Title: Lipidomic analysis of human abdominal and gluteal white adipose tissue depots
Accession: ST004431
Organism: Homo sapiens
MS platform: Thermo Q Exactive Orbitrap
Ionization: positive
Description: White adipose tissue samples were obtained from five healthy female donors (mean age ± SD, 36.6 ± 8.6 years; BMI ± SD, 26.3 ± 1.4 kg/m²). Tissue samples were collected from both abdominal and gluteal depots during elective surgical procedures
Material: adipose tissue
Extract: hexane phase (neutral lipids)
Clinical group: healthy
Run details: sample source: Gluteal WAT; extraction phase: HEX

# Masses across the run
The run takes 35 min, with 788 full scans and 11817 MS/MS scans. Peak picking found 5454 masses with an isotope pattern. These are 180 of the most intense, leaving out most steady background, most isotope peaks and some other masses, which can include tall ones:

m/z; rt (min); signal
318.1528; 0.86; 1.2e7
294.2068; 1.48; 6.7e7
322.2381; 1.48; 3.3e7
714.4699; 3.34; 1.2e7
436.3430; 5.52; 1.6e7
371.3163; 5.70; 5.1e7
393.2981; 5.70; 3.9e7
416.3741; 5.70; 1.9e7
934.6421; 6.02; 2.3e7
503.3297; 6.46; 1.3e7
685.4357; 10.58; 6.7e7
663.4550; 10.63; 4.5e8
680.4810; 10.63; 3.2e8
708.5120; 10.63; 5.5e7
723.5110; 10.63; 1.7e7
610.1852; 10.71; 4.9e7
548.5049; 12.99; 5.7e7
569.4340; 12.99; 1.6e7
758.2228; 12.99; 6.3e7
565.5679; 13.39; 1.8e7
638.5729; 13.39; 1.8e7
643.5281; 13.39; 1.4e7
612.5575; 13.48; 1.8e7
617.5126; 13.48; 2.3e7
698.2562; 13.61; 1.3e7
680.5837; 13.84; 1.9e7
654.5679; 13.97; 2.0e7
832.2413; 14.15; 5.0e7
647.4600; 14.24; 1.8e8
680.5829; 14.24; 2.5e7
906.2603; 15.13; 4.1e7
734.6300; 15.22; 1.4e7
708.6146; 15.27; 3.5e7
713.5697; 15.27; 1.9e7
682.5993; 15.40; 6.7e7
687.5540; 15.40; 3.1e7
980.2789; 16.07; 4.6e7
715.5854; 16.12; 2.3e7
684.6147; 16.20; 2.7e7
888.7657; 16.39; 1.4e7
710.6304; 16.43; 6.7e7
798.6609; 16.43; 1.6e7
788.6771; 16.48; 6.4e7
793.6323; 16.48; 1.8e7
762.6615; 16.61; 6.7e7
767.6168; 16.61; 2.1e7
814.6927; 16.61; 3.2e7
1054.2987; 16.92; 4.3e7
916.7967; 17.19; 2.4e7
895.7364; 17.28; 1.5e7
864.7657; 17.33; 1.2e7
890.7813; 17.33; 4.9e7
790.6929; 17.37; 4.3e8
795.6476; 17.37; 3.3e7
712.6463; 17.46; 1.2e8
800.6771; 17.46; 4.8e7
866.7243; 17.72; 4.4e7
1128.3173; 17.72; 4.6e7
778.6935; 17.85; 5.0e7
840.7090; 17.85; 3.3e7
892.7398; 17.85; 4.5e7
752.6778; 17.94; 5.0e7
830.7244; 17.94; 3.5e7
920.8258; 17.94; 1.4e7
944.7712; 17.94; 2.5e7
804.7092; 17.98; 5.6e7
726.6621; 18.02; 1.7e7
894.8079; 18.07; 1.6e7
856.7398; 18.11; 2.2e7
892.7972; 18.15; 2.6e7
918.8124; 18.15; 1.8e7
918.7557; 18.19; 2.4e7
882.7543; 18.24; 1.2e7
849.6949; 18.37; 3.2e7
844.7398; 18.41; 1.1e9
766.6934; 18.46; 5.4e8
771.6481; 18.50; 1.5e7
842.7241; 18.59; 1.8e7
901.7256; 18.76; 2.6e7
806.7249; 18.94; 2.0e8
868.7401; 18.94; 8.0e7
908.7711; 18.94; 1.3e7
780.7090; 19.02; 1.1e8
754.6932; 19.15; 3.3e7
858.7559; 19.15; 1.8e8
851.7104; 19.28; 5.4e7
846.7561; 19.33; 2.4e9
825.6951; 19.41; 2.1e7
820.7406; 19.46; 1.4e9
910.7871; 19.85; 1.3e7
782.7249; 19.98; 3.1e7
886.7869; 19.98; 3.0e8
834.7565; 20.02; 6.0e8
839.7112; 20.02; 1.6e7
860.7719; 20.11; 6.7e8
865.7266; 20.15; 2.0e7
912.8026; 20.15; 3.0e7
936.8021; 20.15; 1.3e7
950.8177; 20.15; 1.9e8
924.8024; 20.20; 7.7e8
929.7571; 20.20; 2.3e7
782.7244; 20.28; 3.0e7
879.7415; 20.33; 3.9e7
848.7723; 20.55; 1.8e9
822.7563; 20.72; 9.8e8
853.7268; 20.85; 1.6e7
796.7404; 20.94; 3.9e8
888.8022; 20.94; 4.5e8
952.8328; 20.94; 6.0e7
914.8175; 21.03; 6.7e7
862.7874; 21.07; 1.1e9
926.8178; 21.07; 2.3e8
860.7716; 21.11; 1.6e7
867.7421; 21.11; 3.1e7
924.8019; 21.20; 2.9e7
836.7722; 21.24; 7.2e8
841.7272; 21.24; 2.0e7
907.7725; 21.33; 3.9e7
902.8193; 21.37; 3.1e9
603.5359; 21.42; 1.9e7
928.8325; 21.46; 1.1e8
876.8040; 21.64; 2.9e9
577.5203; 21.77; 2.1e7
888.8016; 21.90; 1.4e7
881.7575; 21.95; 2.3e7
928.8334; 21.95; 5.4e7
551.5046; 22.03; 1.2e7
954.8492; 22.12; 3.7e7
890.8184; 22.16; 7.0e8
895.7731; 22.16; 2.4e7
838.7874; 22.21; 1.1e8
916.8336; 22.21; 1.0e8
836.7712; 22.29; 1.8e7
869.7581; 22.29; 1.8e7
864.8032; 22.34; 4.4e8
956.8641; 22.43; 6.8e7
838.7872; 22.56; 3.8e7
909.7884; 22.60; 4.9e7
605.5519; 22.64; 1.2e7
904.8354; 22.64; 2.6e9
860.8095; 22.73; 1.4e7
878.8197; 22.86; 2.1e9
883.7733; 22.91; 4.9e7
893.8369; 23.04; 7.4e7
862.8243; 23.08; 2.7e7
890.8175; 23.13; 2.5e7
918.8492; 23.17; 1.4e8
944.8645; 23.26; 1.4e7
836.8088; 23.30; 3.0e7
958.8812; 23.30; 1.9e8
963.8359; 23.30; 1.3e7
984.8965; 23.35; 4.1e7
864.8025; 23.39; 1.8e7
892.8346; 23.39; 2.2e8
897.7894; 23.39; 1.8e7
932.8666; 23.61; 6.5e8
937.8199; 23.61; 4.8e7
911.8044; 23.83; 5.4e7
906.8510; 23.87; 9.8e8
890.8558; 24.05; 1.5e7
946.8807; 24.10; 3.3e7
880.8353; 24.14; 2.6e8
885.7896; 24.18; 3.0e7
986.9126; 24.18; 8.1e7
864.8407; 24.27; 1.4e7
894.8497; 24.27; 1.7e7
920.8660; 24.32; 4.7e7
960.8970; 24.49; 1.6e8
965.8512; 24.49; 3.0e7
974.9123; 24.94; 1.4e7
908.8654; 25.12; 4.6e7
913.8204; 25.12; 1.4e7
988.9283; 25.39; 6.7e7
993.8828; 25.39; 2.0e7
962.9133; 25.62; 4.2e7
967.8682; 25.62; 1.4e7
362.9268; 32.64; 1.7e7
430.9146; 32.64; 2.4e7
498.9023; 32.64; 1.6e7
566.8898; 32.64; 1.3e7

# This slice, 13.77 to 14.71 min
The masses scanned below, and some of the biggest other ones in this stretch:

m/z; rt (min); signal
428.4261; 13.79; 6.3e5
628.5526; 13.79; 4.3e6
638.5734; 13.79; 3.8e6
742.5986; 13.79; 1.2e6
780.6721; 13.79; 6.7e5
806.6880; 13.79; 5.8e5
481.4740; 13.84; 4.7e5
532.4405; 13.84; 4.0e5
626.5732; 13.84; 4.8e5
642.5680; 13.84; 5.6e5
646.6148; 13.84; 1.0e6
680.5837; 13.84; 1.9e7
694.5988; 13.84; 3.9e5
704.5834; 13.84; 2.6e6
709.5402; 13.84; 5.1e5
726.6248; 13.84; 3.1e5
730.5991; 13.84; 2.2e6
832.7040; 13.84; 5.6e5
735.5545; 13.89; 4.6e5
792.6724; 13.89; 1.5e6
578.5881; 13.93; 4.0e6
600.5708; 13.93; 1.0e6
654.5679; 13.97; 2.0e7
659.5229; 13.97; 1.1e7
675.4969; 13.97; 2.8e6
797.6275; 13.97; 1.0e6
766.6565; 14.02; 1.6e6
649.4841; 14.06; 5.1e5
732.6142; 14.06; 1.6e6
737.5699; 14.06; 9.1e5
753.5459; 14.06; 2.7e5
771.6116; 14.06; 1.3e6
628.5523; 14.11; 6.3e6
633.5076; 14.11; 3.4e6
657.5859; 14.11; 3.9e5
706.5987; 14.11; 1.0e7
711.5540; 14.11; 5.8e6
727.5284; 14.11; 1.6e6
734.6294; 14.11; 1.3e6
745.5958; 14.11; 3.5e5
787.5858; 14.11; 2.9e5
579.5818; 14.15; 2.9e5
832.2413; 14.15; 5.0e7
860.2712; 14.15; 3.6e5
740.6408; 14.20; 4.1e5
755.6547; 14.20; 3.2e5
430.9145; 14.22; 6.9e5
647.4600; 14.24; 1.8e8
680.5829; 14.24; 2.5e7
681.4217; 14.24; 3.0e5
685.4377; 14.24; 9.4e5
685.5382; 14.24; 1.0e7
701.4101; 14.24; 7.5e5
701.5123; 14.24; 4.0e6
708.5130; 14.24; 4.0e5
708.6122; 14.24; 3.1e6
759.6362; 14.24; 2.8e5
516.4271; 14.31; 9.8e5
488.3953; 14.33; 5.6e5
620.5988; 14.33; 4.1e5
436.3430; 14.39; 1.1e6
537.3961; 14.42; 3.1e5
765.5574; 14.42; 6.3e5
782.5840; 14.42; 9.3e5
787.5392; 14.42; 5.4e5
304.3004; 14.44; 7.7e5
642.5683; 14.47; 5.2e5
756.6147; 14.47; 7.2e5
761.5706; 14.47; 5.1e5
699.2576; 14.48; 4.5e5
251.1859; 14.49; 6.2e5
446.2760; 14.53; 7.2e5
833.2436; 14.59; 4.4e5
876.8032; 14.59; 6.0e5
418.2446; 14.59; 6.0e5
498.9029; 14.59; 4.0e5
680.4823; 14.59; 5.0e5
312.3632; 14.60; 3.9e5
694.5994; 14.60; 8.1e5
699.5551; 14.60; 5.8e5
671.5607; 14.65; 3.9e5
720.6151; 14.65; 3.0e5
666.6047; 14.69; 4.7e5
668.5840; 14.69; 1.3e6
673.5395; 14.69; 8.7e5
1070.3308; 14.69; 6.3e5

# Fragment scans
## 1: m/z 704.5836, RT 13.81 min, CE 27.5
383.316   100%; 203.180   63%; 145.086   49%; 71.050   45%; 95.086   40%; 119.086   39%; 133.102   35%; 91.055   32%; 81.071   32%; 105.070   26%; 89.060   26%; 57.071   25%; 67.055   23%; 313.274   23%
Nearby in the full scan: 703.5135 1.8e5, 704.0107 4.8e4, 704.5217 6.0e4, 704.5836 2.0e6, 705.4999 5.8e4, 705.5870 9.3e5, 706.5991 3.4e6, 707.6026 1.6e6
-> C43H78NO6+; most likely C43H74O6 as [M+NH4]+. No structure assigned. Likely class: Glycerolipids.
Peak formulas, by exact mass: 57.071 C4H9+ | 67.055 C5H7+ | 71.050 C4H7O+ | 81.071 C6H9+ | 91.055 C7H7+ | 95.086 C7H11+ | 105.070 C8H9+ | 119.086 C9H11+ | 133.102 C10H13+ | 145.086 C7H13O3+ | 203.180 C15H23+ | 313.274 C19H37O3+ | 383.316 C23H43O4+

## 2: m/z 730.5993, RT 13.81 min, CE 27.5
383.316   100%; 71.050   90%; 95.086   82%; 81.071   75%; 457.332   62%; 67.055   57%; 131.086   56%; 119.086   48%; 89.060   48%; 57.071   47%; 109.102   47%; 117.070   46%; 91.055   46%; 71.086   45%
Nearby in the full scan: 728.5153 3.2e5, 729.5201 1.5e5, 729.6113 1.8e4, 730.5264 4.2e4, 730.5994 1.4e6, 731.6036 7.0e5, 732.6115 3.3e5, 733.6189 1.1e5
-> C45H80NO6+; most likely C45H76O6 as [M+NH4]+. No structure assigned. Likely class: Glycerolipids.
Peak formulas, by exact mass: 57.071 C4H9+ | 67.055 C5H7+ | 71.050 C4H7O+ | 71.086 C5H11+ | 81.071 C6H9+ | 91.055 C7H7+ | 95.086 C7H11+ | 109.102 C8H13+ | 117.070 C9H9+ | 119.086 C9H11+ | 131.086 C10H11+ | 383.316 C23H43O4+ | 457.332 C29H45O4+

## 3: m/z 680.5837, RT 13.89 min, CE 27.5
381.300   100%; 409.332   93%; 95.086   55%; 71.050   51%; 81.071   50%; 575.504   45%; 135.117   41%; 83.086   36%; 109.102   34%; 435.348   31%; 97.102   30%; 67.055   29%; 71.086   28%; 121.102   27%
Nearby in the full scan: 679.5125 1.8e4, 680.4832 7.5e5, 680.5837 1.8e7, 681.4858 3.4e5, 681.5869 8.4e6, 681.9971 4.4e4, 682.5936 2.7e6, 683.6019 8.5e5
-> Level 3: TG 38:2 | C41H74O6 | [M+NH4]+.
Peak formulas, by exact mass: 67.055 C5H7+ | 71.050 C4H7O+ | 71.086 C5H11+ | 81.071 C6H9+ | 83.086 C6H11+ | 95.086 C7H11+ | 97.102 C7H13+ | 109.102 C8H13+ | 381.300 C23H41O4+ | 409.332 C25H45O4+ | 435.348 C27H47O4+ | 575.504 C37H67O4+ (C4H11NO2 lost)

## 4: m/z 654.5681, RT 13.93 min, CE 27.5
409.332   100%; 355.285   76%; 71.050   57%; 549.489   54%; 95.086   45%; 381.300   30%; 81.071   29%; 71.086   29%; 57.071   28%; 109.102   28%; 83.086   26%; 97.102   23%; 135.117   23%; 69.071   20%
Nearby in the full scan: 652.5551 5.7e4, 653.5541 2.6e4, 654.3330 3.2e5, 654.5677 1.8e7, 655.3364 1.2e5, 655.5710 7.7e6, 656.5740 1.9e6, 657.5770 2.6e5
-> Lipid: TG 36:1 (C39H72O6, [M+NH4]+).
Peak formulas, by exact mass: 57.071 C4H9+ | 69.071 C5H9+ | 71.050 C4H7O+ | 71.086 C5H11+ | 81.071 C6H9+ | 83.086 C6H11+ | 95.086 C7H11+ | 97.102 C7H13+ | 109.102 C8H13+ | 409.332 C25H45O4+ | 549.489 C35H65O4+ (C4H11NO2 lost)

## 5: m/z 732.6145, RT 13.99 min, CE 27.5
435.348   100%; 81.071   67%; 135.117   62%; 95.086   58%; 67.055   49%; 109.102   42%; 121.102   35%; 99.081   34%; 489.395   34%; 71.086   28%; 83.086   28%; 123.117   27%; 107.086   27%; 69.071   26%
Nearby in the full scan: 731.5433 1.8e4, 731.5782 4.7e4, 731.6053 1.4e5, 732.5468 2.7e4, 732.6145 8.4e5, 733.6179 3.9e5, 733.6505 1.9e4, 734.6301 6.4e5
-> triacylglycerol; TG 42:4; C45H78O6; [M+NH4]+. Only the total of carbons and double bonds is known.
Peak formulas, by exact mass: 67.055 C5H7+ | 69.071 C5H9+ | 71.086 C5H11+ | 81.071 C6H9+ | 83.086 C6H11+ | 95.086 C7H11+ | 99.081 C6H11O+ | 107.086 C8H11+ | 109.102 C8H13+ | 435.348 C27H47O4+ | 489.395 C31H53O4+

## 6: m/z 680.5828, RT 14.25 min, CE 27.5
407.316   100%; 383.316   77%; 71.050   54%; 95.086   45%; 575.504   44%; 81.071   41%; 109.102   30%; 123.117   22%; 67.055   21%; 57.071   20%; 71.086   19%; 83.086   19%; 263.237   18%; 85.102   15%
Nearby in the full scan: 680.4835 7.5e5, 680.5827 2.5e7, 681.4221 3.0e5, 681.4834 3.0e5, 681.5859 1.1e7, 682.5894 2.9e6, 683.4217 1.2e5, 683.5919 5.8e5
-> Best ion formula, uncertain: C41H78NO6+.
Peak formulas, by exact mass: 57.071 C4H9+ | 67.055 C5H7+ | 71.050 C4H7O+ | 71.086 C5H11+ | 81.071 C6H9+ | 83.086 C6H11+ | 85.102 C6H13+ | 95.086 C7H11+ | 109.102 C8H13+ | 263.237 C18H31O+ | 383.316 C23H43O4+ | 407.316 C25H43O4+ | 575.504 C37H67O4+ (C4H11NO2 lost)

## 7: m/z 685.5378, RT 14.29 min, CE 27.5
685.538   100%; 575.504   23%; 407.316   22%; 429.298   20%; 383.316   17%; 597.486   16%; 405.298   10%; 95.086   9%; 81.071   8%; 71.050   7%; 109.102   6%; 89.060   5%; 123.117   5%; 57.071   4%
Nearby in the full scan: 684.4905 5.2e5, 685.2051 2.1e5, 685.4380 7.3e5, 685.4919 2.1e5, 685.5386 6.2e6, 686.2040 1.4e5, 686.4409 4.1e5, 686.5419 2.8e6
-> Appears at about the same time as scan 6, and the two masses fit one molecule, C41H74O6, as [M+NH4]+ there and [M+Na]+ here. So this ion is probably C41H74NaO6+.
Peak formulas, by exact mass: 57.071 C4H9+ | 71.050 C4H7O+ | 81.071 C6H9+ | 95.086 C7H11+ | 109.102 C8H13+ | 405.298 C23H42NaO4+ | 429.298 C25H42NaO4+ | 597.486 C37H66NaO4+ (C4H8O2 lost) | 685.538 precursor

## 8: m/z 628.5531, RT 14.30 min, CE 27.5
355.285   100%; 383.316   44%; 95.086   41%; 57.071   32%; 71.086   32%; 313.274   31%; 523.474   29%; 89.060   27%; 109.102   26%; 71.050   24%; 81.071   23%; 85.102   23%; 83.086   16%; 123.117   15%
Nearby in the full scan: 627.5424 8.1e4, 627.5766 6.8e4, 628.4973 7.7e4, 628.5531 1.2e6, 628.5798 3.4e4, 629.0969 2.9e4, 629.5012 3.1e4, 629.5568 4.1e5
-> triacylglycerol; TG 34:0; C37H70O6; [M+NH4]+. Only the total of carbons and double bonds is known.
Peak formulas, by exact mass: 57.071 C4H9+ | 71.050 C4H7O+ | 71.086 C5H11+ | 81.071 C6H9+ | 83.086 C6H11+ | 85.102 C6H13+ | 95.086 C7H11+ | 109.102 C8H13+ | 313.274 C19H37O3+ | 355.285 C21H39O4+ | 523.474 C33H63O4+ (C4H11NO2 lost)

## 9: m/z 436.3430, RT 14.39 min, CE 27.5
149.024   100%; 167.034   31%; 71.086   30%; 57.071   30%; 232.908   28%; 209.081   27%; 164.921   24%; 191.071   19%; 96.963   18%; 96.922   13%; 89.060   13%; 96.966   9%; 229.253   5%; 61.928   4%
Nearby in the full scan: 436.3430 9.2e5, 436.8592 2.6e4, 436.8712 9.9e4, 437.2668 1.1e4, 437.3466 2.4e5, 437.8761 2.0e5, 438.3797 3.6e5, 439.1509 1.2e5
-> [M+NH4]+ of C26H42O4; a weak lead is Diisononyl phthalate, CC(C)CCCCCCOC(=O)c1ccccc1C(=O)OCCCCCCC(C)C or something close to it. Likely class: Benzene and substituted derivatives.
Peak formulas, by exact mass: 57.071 C4H9+ | 71.086 C5H11+ | 149.024 C8H5O3+ | 167.034 C8H7O4+ | 191.071 C11H11O3+ | 209.081 C11H13O4+ | 229.253 C15H33O+
Candidates for C26H42O4 [M+NH4]+, with the chance of each: Diisononyl phthalate, CC(C)CCCCCCOC(=O)c1ccccc1C(=O)OCCCCCCC(C)C 34% | Dinonyl phthalate, CCCCCCCCCOC(=O)c1ccccc1C(=O)OCCCCCCCCC 6% | 2-(16-methylheptadecoxycarbonyl)benzoic acid, CC(C)CCCCCCCCCCCCCCCOC(=O)c1ccccc1C(=O)O 5% | Octyl decyl phthalate, CCCCCCCCCCOC(=O)c1ccccc1C(=O)OCCCCCCCC 4% | 2-octadecan-2-yloxycarbonylbenzoic acid, CCCCCCCCCCCCCCCCC(C)OC(=O)c1ccccc1C(=O)O 3% | not listed 48%

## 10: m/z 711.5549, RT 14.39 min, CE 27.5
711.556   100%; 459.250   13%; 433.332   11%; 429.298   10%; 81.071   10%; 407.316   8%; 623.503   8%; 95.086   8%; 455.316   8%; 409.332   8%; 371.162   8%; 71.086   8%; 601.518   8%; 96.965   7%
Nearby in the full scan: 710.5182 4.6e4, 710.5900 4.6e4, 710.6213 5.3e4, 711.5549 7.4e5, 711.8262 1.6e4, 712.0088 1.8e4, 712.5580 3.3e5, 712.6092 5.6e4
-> Composition C43H76NaO6+; not identified further. Likely class: Glycerolipids. This scan alone may not settle the call.
Peak formulas, by exact mass: 71.086 C5H11+ | 81.071 C6H9+ | 95.086 C7H11+ | 407.316 C23H44NaO4+ | 429.298 C25H42NaO4+ | 455.316 C27H44NaO4+ | 601.518 C37H70NaO4+ (C6H6O2 lost) | 623.503 C39H68NaO4+ (C4H8O2 lost) | 711.556 precursor

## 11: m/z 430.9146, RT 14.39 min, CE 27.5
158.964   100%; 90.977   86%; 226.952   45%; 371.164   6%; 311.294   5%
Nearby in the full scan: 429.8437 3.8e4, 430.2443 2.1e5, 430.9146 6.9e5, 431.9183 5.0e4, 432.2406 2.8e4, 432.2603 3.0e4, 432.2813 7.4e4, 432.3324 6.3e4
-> Likely salt cluster ion.

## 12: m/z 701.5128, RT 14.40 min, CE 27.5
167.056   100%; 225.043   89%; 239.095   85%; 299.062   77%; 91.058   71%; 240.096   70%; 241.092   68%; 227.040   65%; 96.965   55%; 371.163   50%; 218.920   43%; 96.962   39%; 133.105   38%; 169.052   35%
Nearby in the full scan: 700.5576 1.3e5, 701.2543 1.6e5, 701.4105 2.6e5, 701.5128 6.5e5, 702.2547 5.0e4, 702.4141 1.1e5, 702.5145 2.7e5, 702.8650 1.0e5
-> Comes out with scan 7, and the two masses fit one molecule, C41H74O6, as [M+Na]+ there and [M+K]+ here. So this ion is probably C41H74KO6+.

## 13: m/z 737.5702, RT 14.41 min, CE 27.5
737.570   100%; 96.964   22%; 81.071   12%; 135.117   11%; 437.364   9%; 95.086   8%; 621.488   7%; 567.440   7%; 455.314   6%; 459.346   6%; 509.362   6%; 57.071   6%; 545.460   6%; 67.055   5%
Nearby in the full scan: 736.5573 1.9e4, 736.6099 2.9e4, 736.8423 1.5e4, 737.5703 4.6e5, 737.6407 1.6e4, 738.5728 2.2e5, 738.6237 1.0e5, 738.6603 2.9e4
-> This mass peaks at the same time as that of scan 5, and the two masses fit one molecule, C45H78O6, as [M+NH4]+ there and [M+Na]+ here. The ion is then C45H78NaO6+.
Peak formulas, by exact mass: 57.071 C4H9+ | 67.055 C5H7+ | 81.071 C6H9+ | 95.086 C7H11+ | 437.364 C27H49O4+ | 459.346 C27H48NaO4+ | 509.362 C31H50NaO4+ | 545.460 C35H61O4+ (C10H17NaO2 lost) | 567.440 C35H60NaO4+ (C10H18O2 lost) | 621.488 C39H66NaO4+ (C6H12O2 lost) | 737.570 precursor

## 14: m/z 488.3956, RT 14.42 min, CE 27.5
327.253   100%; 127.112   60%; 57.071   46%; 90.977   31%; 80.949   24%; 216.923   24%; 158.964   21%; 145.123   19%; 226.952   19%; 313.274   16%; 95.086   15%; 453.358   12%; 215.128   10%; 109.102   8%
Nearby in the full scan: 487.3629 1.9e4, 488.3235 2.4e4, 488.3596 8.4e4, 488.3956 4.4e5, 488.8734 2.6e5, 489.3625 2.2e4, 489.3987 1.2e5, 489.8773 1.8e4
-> Best ion formula, uncertain: C27H54NO6+.
Peak formulas, by exact mass: 57.071 C4H9+ | 95.086 C7H11+ | 109.102 C8H13+ | 127.112 C8H15O+ | 145.123 C8H17O2+ | 215.128 C11H19O4+ | 327.253 C19H35O4+ (C8H19NO2 lost) | 453.358 C27H49O5+ (H2O + NH3 lost)

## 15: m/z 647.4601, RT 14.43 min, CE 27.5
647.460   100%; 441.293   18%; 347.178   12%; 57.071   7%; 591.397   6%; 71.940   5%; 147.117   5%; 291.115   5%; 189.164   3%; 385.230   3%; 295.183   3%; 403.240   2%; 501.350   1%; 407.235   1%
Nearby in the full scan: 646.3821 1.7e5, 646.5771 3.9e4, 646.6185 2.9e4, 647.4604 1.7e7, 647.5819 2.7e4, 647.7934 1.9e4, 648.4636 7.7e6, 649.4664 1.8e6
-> Tentatively Irgafos 168, CC(C)(C)c1ccc(OP(Oc2ccc(C(C)(C)C)cc2C(C)(C)C)Oc2ccc(C(C)(C)C)cc2C(C)(C)C)c(C(C)(C)C)c1 (C42H63O3P, [M+H]+). Likely class: Benzene and substituted derivatives.
Peak formulas, by exact mass: 57.071 C4H9+ | 147.117 C11H15+ | 189.164 C14H21+ | 291.115 C16H20O3P+ | 347.178 C20H28O3P+ | 403.240 C24H36O3P+ | 501.350 C31H50O3P+ (C11H14 lost) | 591.397 C38H56O3P+ (C4H8 lost) | 647.460 precursor
Candidates for C42H63O3P [M+H]+, with the chance of each: Irgafos 168, CC(C)(C)c1ccc(OP(Oc2ccc(C(C)(C)C)cc2C(C)(C)C)Oc2ccc(C(C)(C)C)cc2C(C)(C)C)c(C(C)(C)C)c1 61% | tris(3,5-ditert-butylphenyl) phosphite, CC(C)(C)c1cc(OP(Oc2cc(C(C)(C)C)cc(C(C)(C)C)c2)Oc2cc(C(C)(C)C)cc(C(C)(C)C)c2)cc(C(C)(C)C)c1 7% | not listed 32%

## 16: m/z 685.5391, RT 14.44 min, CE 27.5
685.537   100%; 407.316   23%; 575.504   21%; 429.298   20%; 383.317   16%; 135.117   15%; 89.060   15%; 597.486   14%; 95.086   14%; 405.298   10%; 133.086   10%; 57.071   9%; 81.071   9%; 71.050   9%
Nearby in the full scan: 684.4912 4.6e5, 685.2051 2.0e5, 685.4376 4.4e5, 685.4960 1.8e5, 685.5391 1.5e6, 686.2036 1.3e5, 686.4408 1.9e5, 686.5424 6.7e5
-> Comes out with scan 6, and together they fit one molecule, C41H74O6, as [M+NH4]+ there and [M+Na]+ here. The ion is then C41H74NaO6+.
Peak formulas, by exact mass: 57.071 C4H9+ | 71.050 C4H7O+ | 81.071 C6H9+ | 95.086 C7H11+ | 405.298 C23H42NaO4+ | 429.298 C25H42NaO4+ | 597.486 C37H66NaO4+ (C4H8O2 lost) | 685.537 precursor

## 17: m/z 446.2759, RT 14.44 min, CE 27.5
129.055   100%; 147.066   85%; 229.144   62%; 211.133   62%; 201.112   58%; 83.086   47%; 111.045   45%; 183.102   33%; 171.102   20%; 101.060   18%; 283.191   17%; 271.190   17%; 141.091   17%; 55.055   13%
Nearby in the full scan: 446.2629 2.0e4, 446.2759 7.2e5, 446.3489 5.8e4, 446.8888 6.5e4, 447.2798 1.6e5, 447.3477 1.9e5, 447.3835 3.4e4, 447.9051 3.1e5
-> C22H40NO8+; most likely C22H36O8 as [M+NH4]+. No structure assigned.
Peak formulas, by exact mass: 55.055 C4H7+ | 83.086 C6H11+ | 101.060 C5H9O2+ | 111.045 C6H7O2+ | 129.055 C6H9O3+ | 141.091 C8H13O2+ | 147.066 C6H11O4+ | 171.102 C9H15O3+ | 183.102 C10H15O3+ | 201.112 C10H17O4+ | 211.133 C12H19O3+ | 229.144 C12H21O4+ | 283.191 C16H27O4+ (C6H13NO4 lost)
Candidates for C22H36O8 [M+NH4]+, with the chance of each: O=C1CCCCC(=O)OCCCCOC(=O)CCCCC(=O)OCCCCCCO1 (in silico) 9% | CC1(C)COC(=O)CCCCC(=O)OCC(C)(C)COC(=O)CCCCC(=O)OC1 4% | O=C1CCCCCCC(=O)OCCCCOC(=O)CCCCC(=O)OCCCCO1 (in silico) 3% | not listed 84%

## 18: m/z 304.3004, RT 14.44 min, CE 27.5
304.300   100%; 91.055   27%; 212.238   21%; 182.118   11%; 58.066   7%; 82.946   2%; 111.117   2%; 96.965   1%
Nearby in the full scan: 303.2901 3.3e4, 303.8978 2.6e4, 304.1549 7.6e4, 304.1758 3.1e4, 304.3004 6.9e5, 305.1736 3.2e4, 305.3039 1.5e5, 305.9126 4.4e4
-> [M]+ of C21H38N: Benzododecinium, CCCCCCCCCCCC[N+](C)(C)Cc1ccccc1, or an isomer much like it. Likely class: Benzene and substituted derivatives.
Peak formulas, by exact mass: 58.066 C3H8N+ | 91.055 C7H7+ | 111.117 C8H15+ (C13H23N lost) | 212.238 C14H30N+ (C7H8 lost) | 304.300 precursor

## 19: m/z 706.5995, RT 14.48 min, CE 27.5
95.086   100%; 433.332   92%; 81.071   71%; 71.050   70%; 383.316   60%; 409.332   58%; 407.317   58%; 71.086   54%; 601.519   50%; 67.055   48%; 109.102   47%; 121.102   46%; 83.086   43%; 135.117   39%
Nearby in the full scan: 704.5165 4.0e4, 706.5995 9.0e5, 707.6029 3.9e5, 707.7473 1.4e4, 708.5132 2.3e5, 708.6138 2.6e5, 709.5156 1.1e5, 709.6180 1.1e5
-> Comes out with scan 10, and together they fit one molecule, C43H76O6, as [M+Na]+ there and [M+NH4]+ here. Level 3: TG 40:3 | C43H76O6 | [M+NH4]+.
Peak formulas, by exact mass: 67.055 C5H7+ | 71.050 C4H7O+ | 71.086 C5H11+ | 81.071 C6H9+ | 83.086 C6H11+ | 95.086 C7H11+ | 109.102 C8H13+ | 383.316 C23H43O4+ | 407.317 C25H43O4+ | 433.332 C27H45O4+

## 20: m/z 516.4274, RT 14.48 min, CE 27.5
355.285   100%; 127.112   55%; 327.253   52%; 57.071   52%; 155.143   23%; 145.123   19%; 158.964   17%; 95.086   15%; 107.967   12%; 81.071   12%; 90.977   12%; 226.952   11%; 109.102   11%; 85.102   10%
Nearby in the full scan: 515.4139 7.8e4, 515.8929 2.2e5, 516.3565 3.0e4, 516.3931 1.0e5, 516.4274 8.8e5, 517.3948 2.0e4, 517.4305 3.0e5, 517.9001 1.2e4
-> C29H58NO6+; most likely C29H54O6 as [M+NH4]+. No structure assigned. Likely class: Glycerolipids.
Peak formulas, by exact mass: 57.071 C4H9+ | 81.071 C6H9+ | 85.102 C6H13+ | 95.086 C7H11+ | 109.102 C8H13+ | 127.112 C8H15O+ | 145.123 C8H17O2+ | 155.143 C10H19O+ | 327.253 C19H35O4+ (C10H23NO2 lost) | 355.285 C21H39O4+ (C8H19NO2 lost)

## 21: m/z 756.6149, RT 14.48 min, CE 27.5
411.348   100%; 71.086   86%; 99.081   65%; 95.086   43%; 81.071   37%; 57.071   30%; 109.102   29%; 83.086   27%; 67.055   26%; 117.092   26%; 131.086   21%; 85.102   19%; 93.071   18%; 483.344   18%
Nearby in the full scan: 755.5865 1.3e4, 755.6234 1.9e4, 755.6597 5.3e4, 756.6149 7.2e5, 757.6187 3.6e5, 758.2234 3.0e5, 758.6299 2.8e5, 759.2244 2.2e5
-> Best ion formula, uncertain: C47H82NO6+.
Peak formulas, by exact mass: 57.071 C4H9+ | 67.055 C5H7+ | 71.086 C5H11+ | 81.071 C6H9+ | 83.086 C6H11+ | 85.102 C6H13+ | 93.071 C7H9+ | 95.086 C7H11+ | 99.081 C6H11O+ | 109.102 C8H13+ | 117.092 C6H13O2+ | 131.086 C10H11+ | 411.348 C25H47O4+

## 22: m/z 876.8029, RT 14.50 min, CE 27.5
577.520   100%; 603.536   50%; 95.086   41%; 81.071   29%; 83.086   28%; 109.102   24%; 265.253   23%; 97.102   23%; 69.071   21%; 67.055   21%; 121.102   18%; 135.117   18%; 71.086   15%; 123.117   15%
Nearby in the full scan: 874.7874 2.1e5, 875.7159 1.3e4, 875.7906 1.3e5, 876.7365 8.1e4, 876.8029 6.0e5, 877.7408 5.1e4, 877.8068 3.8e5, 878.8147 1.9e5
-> triacylglycerol; TG 52:2; C55H102O6; [M+NH4]+.
Peak formulas, by exact mass: 67.055 C5H7+ | 69.071 C5H9+ | 71.086 C5H11+ | 81.071 C6H9+ | 83.086 C6H11+ | 95.086 C7H11+ | 97.102 C7H13+ | 109.102 C8H13+ | 265.253 C18H33O+ | 577.520 C37H69O4+ | 603.536 C39H71O4+

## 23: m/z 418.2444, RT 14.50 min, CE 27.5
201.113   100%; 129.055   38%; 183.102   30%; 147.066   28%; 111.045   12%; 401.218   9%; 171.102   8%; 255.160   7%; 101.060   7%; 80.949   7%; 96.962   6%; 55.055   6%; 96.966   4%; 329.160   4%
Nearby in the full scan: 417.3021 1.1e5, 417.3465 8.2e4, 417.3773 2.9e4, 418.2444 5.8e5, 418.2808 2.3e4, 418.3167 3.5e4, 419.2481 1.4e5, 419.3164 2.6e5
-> Composition C20H36NO8+; not identified further.
Peak formulas, by exact mass: 55.055 C4H7+ | 101.060 C5H9O2+ | 111.045 C6H7O2+ | 129.055 C6H9O3+ | 147.066 C6H11O4+ | 171.102 C9H15O3+ | 183.102 C10H15O3+ | 201.113 C10H17O4+ | 255.160 C14H23O4+ (C6H13NO4 lost) | 329.160 C16H25O7+ (C4H11NO lost) | 401.218 C20H33O8+ (NH3 lost)

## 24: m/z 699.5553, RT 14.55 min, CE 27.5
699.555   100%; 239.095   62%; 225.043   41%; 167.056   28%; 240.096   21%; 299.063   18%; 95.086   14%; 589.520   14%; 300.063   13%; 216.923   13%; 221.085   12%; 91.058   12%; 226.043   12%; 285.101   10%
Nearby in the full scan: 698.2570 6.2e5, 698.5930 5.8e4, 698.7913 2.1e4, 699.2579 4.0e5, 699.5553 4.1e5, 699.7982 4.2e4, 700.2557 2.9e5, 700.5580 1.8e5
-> Best ion formula, uncertain: C42H76NaO6+. The spectrum may be mixed.

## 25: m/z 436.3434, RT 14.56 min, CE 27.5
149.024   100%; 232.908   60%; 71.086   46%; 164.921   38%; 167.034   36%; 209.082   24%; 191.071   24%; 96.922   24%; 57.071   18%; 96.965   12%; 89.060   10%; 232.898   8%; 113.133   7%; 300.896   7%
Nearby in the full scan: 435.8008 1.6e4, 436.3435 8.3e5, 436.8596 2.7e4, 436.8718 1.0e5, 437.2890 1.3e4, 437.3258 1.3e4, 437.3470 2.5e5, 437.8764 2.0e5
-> [M+NH4]+ of C26H42O4; a weak lead is Diisononyl phthalate, CC(C)CCCCCCOC(=O)c1ccccc1C(=O)OCCCCCCC(C)C or something close to it. Likely class: Benzene and substituted derivatives.
Peak formulas, by exact mass: 57.071 C4H9+ | 71.086 C5H11+ | 113.133 C8H17+ | 149.024 C8H5O3+ | 167.034 C8H7O4+ | 191.071 C11H11O3+ | 209.082 C11H13O4+
Candidates for C26H42O4 [M+NH4]+, with the chance of each: Diisononyl phthalate, CC(C)CCCCCCOC(=O)c1ccccc1C(=O)OCCCCCCC(C)C 27% | 3-O-pentadecyl 1-O-propyl benzene-1,3-dicarboxylate, CCCCCCCCCCCCCCCOC(=O)c1cccc(C(=O)OCCC)c1 3% | Dinonyl phthalate, CCCCCCCCCOC(=O)c1ccccc1C(=O)OCCCCCCCCC 3% | Octyl decyl phthalate, CCCCCCCCCCOC(=O)c1ccccc1C(=O)OCCCCCCCC 3% | not listed 64%

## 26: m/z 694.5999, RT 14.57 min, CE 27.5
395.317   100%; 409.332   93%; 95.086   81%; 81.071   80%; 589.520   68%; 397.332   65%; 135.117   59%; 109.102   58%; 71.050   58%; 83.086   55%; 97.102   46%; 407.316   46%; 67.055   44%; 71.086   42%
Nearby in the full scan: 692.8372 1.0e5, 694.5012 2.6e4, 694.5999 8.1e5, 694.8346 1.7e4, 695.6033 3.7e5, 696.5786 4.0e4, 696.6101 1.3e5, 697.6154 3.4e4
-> Lipid: TG 39:2 (C42H76O6, [M+NH4]+).
Peak formulas, by exact mass: 67.055 C5H7+ | 71.050 C4H7O+ | 71.086 C5H11+ | 81.071 C6H9+ | 83.086 C6H11+ | 95.086 C7H11+ | 97.102 C7H13+ | 109.102 C8H13+ | 395.317 C24H43O4+ | 397.332 C24H45O4+ | 407.316 C25H43O4+ | 409.332 C25H45O4+ | 589.520 C38H69O4+ (C4H11NO2 lost)

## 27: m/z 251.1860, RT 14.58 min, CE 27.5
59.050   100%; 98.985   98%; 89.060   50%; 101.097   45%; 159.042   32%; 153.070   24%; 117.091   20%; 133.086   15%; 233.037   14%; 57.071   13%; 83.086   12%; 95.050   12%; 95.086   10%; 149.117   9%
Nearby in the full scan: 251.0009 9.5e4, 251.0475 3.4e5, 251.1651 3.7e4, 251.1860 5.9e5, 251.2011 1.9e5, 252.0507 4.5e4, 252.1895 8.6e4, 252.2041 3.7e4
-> C12H27O5+; most likely C12H26O5 as [M+H]+. No structure assigned.
Peak formulas, by exact mass: 57.071 C4H9+ (C8H18O5 lost) | 59.050 C3H7O+ (C9H20O4 lost) | 83.086 C6H11+ | 89.060 C4H9O2+ (C8H18O3 lost) | 95.050 C6H7O+ | 95.086 C7H11+ | 101.097 C6H13O+ (C6H14O4 lost) | 117.091 C6H13O2+ (C6H14O3 lost) | 133.086 C6H13O3+ (C6H14O2 lost)

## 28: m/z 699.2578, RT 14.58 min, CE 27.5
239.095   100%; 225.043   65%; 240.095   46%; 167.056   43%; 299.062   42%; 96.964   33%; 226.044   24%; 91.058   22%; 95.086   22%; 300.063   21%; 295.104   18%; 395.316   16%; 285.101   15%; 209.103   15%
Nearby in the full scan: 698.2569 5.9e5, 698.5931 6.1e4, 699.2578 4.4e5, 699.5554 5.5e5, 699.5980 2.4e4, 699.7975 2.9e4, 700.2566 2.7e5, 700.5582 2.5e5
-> Fragments with one fitting formula: 95.086 C7H11+. The spectrum may be mixed.

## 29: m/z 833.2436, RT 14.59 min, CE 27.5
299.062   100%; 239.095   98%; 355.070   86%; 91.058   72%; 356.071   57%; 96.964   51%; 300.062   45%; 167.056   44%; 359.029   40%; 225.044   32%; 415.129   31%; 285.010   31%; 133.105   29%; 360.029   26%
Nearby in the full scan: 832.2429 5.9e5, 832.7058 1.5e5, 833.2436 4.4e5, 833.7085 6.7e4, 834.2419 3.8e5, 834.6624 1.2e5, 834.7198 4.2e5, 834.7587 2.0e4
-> Not annotated.

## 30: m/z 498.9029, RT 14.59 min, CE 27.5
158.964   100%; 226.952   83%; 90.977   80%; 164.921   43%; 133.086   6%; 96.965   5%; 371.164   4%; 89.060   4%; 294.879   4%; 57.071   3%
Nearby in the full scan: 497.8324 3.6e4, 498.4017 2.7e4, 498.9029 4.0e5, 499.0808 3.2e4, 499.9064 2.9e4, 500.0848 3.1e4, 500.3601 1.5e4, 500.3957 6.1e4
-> Likely salt cluster ion.

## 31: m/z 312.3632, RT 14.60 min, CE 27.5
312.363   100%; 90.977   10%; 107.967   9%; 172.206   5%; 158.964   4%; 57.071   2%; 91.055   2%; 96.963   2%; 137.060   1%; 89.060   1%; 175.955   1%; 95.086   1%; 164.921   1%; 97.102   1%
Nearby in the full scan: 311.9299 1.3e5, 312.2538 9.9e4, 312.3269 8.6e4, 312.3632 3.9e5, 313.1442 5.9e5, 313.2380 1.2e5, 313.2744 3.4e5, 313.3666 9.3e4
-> Fragments with one fitting formula: 172.206 C11H26N+, 97.102 C7H13+, 95.086 C7H11+, 91.055 C7H7+, 89.060 C4H9O2+, 57.071 C4H9+. Often a marker: 91.055 (benzyl or tropylium); isomers are possible. The spectrum may be mixed.

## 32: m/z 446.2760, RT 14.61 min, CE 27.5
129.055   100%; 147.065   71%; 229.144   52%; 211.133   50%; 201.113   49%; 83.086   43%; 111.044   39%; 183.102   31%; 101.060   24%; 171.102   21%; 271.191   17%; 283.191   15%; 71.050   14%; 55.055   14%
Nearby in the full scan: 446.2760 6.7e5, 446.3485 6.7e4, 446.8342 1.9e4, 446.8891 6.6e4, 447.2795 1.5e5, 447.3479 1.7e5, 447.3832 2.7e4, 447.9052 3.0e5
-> C22H40NO8+; most likely C22H36O8 as [M+NH4]+. No structure assigned.
Peak formulas, by exact mass: 55.055 C4H7+ | 71.050 C4H7O+ | 83.086 C6H11+ | 101.060 C5H9O2+ | 111.044 C6H7O2+ | 129.055 C6H9O3+ | 147.065 C6H11O4+ | 171.102 C9H15O3+ | 183.102 C10H15O3+ | 201.113 C10H17O4+ | 211.133 C12H19O3+ | 229.144 C12H21O4+ | 271.191 C15H27O4+ (C7H13NO4 lost) | 283.191 C16H27O4+ (C6H13NO4 lost)
Candidates for C22H36O8 [M+NH4]+, with the chance of each: O=C1CCCCC(=O)OCCCCOC(=O)CCCCC(=O)OCCCCCCO1 (in silico) 9% | CC1(C)COC(=O)CCCCC(=O)OCC(C)(C)COC(=O)CCCCC(=O)OC1 4% | O=C1CCCCCCC(=O)OCCCCOC(=O)CCCCC(=O)OCCCCO1 (in silico) 3% | not listed 84%

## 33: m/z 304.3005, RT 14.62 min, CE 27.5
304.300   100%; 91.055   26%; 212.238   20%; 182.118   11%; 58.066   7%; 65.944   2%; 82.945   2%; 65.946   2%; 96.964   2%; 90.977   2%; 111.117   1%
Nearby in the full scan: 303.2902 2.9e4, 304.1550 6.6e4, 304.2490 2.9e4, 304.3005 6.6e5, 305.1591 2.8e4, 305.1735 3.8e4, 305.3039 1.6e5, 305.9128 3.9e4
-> [M]+ of C21H38N: Benzododecinium, CCCCCCCCCCCC[N+](C)(C)Cc1ccccc1, or an isomer much like it. Likely class: Benzene and substituted derivatives.
Peak formulas, by exact mass: 58.066 C3H8N+ | 91.055 C7H7+ | 111.117 C8H15+ (C13H23N lost) | 212.238 C14H30N+ (C7H8 lost) | 304.300 precursor

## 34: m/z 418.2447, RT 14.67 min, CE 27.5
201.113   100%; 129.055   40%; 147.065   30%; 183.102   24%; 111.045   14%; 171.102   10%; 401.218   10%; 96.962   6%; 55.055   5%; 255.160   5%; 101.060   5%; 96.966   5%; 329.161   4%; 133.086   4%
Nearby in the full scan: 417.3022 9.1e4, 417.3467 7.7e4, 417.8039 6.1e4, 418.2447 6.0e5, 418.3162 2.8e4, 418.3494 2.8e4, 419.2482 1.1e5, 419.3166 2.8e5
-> Composition C20H36NO8+; not identified further.
Peak formulas, by exact mass: 55.055 C4H7+ | 101.060 C5H9O2+ | 111.045 C6H7O2+ | 129.055 C6H9O3+ | 133.086 C6H13O3+ | 147.065 C6H11O4+ | 171.102 C9H15O3+ | 183.102 C10H15O3+ | 201.113 C10H17O4+ | 255.160 C14H23O4+ (C6H13NO4 lost) | 329.161 C16H25O7+ (C4H11NO lost) | 401.218 C20H33O8+ (NH3 lost)

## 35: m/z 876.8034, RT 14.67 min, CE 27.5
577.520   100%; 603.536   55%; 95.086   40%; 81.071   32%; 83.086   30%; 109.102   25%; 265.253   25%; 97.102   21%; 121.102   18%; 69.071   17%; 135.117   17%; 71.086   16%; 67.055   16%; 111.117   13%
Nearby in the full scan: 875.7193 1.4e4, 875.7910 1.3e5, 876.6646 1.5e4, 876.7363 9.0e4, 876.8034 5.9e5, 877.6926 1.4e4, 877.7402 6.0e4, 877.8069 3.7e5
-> [M+NH4]+ of TG 52:2, C55H102O6 (rule-based lipid annotation).
Peak formulas, by exact mass: 67.055 C5H7+ | 69.071 C5H9+ | 71.086 C5H11+ | 81.071 C6H9+ | 83.086 C6H11+ | 95.086 C7H11+ | 97.102 C7H13+ | 109.102 C8H13+ | 111.117 C8H15+ | 265.253 C18H33O+ | 577.520 C37H69O4+ | 603.536 C39H71O4+

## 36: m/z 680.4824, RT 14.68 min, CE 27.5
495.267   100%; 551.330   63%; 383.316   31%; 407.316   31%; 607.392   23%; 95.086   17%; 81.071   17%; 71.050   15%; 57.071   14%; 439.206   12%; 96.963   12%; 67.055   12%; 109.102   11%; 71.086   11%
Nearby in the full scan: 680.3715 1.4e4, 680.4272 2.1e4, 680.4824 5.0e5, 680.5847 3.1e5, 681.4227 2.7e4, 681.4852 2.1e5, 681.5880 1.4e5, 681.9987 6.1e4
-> Composition C42H67NO4P+; not identified further. Another ion of the same compound would help confirm this.
Peak formulas, by exact mass: 57.071 C4H9+ | 67.055 C5H7+ | 71.050 C4H7O+ | 71.086 C5H11+ | 81.071 C6H9+ | 95.086 C7H11+ | 109.102 C8H13+ | 439.206 C26H32O4P+ | 495.267 C30H40O4P+ (C12H27N lost) | 551.330 C34H48O4P+ (C8H19N lost) | 607.392 C38H56O4P+ (C4H11N lost)

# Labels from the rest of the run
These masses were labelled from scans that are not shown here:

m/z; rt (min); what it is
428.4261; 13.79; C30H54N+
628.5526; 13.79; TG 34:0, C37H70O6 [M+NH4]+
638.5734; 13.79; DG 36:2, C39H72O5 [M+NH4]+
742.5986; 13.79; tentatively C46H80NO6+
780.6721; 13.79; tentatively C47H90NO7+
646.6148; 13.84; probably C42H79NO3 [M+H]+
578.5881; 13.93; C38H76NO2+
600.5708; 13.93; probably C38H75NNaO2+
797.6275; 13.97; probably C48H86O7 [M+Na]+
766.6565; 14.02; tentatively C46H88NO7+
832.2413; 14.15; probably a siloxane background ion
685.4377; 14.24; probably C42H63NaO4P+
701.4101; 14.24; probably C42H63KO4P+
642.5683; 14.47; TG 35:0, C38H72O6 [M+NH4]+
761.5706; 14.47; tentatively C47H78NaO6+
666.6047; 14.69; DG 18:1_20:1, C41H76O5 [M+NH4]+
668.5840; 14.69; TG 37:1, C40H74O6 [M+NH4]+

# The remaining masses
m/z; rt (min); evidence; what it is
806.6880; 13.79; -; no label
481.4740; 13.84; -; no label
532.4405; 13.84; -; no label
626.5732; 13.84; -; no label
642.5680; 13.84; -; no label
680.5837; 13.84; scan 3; TG 38:2, C41H74O6 [M+NH4]+
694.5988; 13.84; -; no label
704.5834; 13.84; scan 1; probably C43H74O6 [M+NH4]+
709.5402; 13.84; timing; probably [M+Na]+ of the molecule that gives 704.5834 (C43H74O6)
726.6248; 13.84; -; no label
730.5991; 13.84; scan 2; probably C45H76O6 [M+NH4]+
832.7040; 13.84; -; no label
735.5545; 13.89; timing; probably [M+Na]+ of the molecule that gives 730.5991 (C45H76O6)
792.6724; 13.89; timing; probably [M+NH4]+ of the molecule that gives 797.6275 (C48H86O7)
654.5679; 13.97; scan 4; TG 36:1, C39H72O6 [M+NH4]+
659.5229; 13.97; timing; probably [M+Na]+ of the molecule that gives 654.5679 (TG 36:1)
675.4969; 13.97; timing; probably [M+K]+ of the molecule that gives 654.5679 (TG 36:1)
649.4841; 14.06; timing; probably [M+K]+ of the molecule that gives 628.5523 (TG 34:0)
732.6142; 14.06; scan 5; TG 42:4, C45H78O6 [M+NH4]+
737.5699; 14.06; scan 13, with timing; probably [M+Na]+ of the molecule that gives 732.6142 (TG 42:4)
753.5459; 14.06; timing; probably [M+K]+ of the molecule that gives 732.6142 (TG 42:4)
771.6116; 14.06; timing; probably [M+Na]+ of the molecule that gives 766.6565 (tentatively C46H84O7)
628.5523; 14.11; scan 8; TG 34:0, C37H70O6 [M+NH4]+
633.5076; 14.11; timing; probably [M+Na]+ of the molecule that gives 628.5523 (TG 34:0)
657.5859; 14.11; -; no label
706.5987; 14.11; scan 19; TG 40:3, C43H76O6 [M+NH4]+
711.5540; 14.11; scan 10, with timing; probably [M+Na]+ of the molecule that gives 706.5987 (TG 40:3)
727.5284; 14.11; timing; probably [M+K]+ of the molecule that gives 706.5987 (TG 40:3)
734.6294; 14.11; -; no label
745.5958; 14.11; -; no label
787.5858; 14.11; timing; probably [M+K]+ of the molecule that gives 766.6565 (tentatively C46H84O7)
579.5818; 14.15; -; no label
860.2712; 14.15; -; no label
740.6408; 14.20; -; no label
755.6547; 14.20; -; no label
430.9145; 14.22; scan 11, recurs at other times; probably a salt cluster ion (perhaps background, or a peak's tail)
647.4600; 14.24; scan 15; tentatively Irgafos 168, C42H63O3P [M+H]+, usually a lab contaminant
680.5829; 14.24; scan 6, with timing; probably [M+NH4]+ of the molecule that gives 685.5382 (C41H74O6)
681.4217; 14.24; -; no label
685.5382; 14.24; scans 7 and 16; probably C41H74O6 [M+Na]+
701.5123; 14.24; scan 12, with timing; probably [M+K]+ of the molecule that gives 685.5382 (C41H74O6)
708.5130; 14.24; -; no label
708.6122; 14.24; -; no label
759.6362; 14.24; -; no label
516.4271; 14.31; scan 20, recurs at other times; probably C29H54O6 [M+NH4]+ (perhaps background, or a peak's tail)
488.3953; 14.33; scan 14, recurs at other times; tentatively C27H54NO6+ (perhaps background, or a peak's tail)
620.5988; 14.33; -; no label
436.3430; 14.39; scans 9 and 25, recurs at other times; tentatively Diisononyl phthalate or an isomer, C26H42O4 [M+NH4]+, usually a lab contaminant (perhaps background, or a peak's tail)
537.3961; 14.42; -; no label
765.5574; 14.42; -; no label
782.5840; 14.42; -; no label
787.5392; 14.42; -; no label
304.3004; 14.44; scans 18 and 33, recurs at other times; Benzododecinium or an isomer, C21H38N [M]+, usually a lab contaminant (perhaps background, or a peak's tail)
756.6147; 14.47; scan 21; tentatively C47H82NO6+
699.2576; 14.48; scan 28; no label
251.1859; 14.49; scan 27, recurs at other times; probably C12H26O5 [M+H]+ (perhaps background, or a peak's tail)
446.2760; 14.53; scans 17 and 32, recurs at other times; probably C22H36O8 [M+NH4]+ (perhaps background, or a peak's tail)
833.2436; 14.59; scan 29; no label
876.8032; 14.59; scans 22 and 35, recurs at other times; TG 52:2, C55H102O6 [M+NH4]+ (perhaps background, or a peak's tail)
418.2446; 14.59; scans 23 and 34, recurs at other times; C20H36NO8+ (perhaps background, or a peak's tail)
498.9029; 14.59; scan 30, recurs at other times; probably a salt cluster ion (perhaps background, or a peak's tail)
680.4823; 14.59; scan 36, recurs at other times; probably C42H67NO4P+ (perhaps background, or a peak's tail)
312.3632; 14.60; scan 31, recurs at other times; no label (perhaps background, or a peak's tail)
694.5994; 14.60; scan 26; TG 39:2, C42H76O6 [M+NH4]+
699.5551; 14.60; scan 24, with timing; probably [M+Na]+ of the molecule that gives 694.5994 (TG 39:2)
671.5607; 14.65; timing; probably [M+Na]+ of the molecule that gives 666.6047 (DG 18:1_20:1)
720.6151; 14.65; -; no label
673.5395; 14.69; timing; probably [M+Na]+ of the molecule that gives 668.5840 (TG 37:1)
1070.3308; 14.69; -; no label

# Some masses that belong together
- At 13.84 min, 2 masses probably come from one molecule, C43H74O6: 704.5834 [M+NH4]+ and 709.5402 [M+Na]+.
- At 13.84 min, 2 masses probably come from one molecule, C45H76O6: 730.5991 [M+NH4]+ and 735.5545 [M+Na]+.
- At 13.97 min, 3 masses probably come from one molecule, TG 36:1 (C39H72O6): 654.5679 [M+NH4]+, 659.5229 [M+Na]+ and 675.4969 [M+K]+.
- At 13.97 min, 2 masses probably come from one molecule, C48H86O7: 797.6275 [M+Na]+ and 792.6724 [M+NH4]+.
- At 14.02 min, 3 masses probably come from one molecule, C46H84O7: 766.6565 [M+NH4]+, 771.6116 [M+Na]+ and 787.5858 [M+K]+.
- At 14.06 min, 3 masses probably come from one molecule, TG 42:4 (C45H78O6): 732.6142 [M+NH4]+, 737.5699 [M+Na]+ and 753.5459 [M+K]+.
- At 14.11 min, 3 masses probably come from one molecule, TG 40:3 (C43H76O6): 706.5987 [M+NH4]+, 711.5540 [M+Na]+ and 727.5284 [M+K]+.
- At 14.11 min, 3 masses probably come from one molecule, TG 34:0 (C37H70O6): 628.5523 [M+NH4]+, 633.5076 [M+Na]+ and 649.4841 [M+K]+.
- At 14.24 min, 3 masses probably come from one molecule, C41H74O6: 685.5382 [M+Na]+, 680.5829 [M+NH4]+ and 701.5123 [M+K]+.
- At 14.60 min, 2 masses probably come from one molecule, TG 39:2 (C42H76O6): 694.5994 [M+NH4]+ and 699.5551 [M+Na]+.
- At 14.69 min, 2 masses probably come from one molecule, TG 37:1 (C40H74O6): 668.5840 [M+NH4]+ and 673.5395 [M+Na]+.
- At 14.69 min, 2 masses probably come from one molecule, DG 18:1_20:1 (C41H76O5): 666.6047 [M+NH4]+ and 671.5607 [M+Na]+.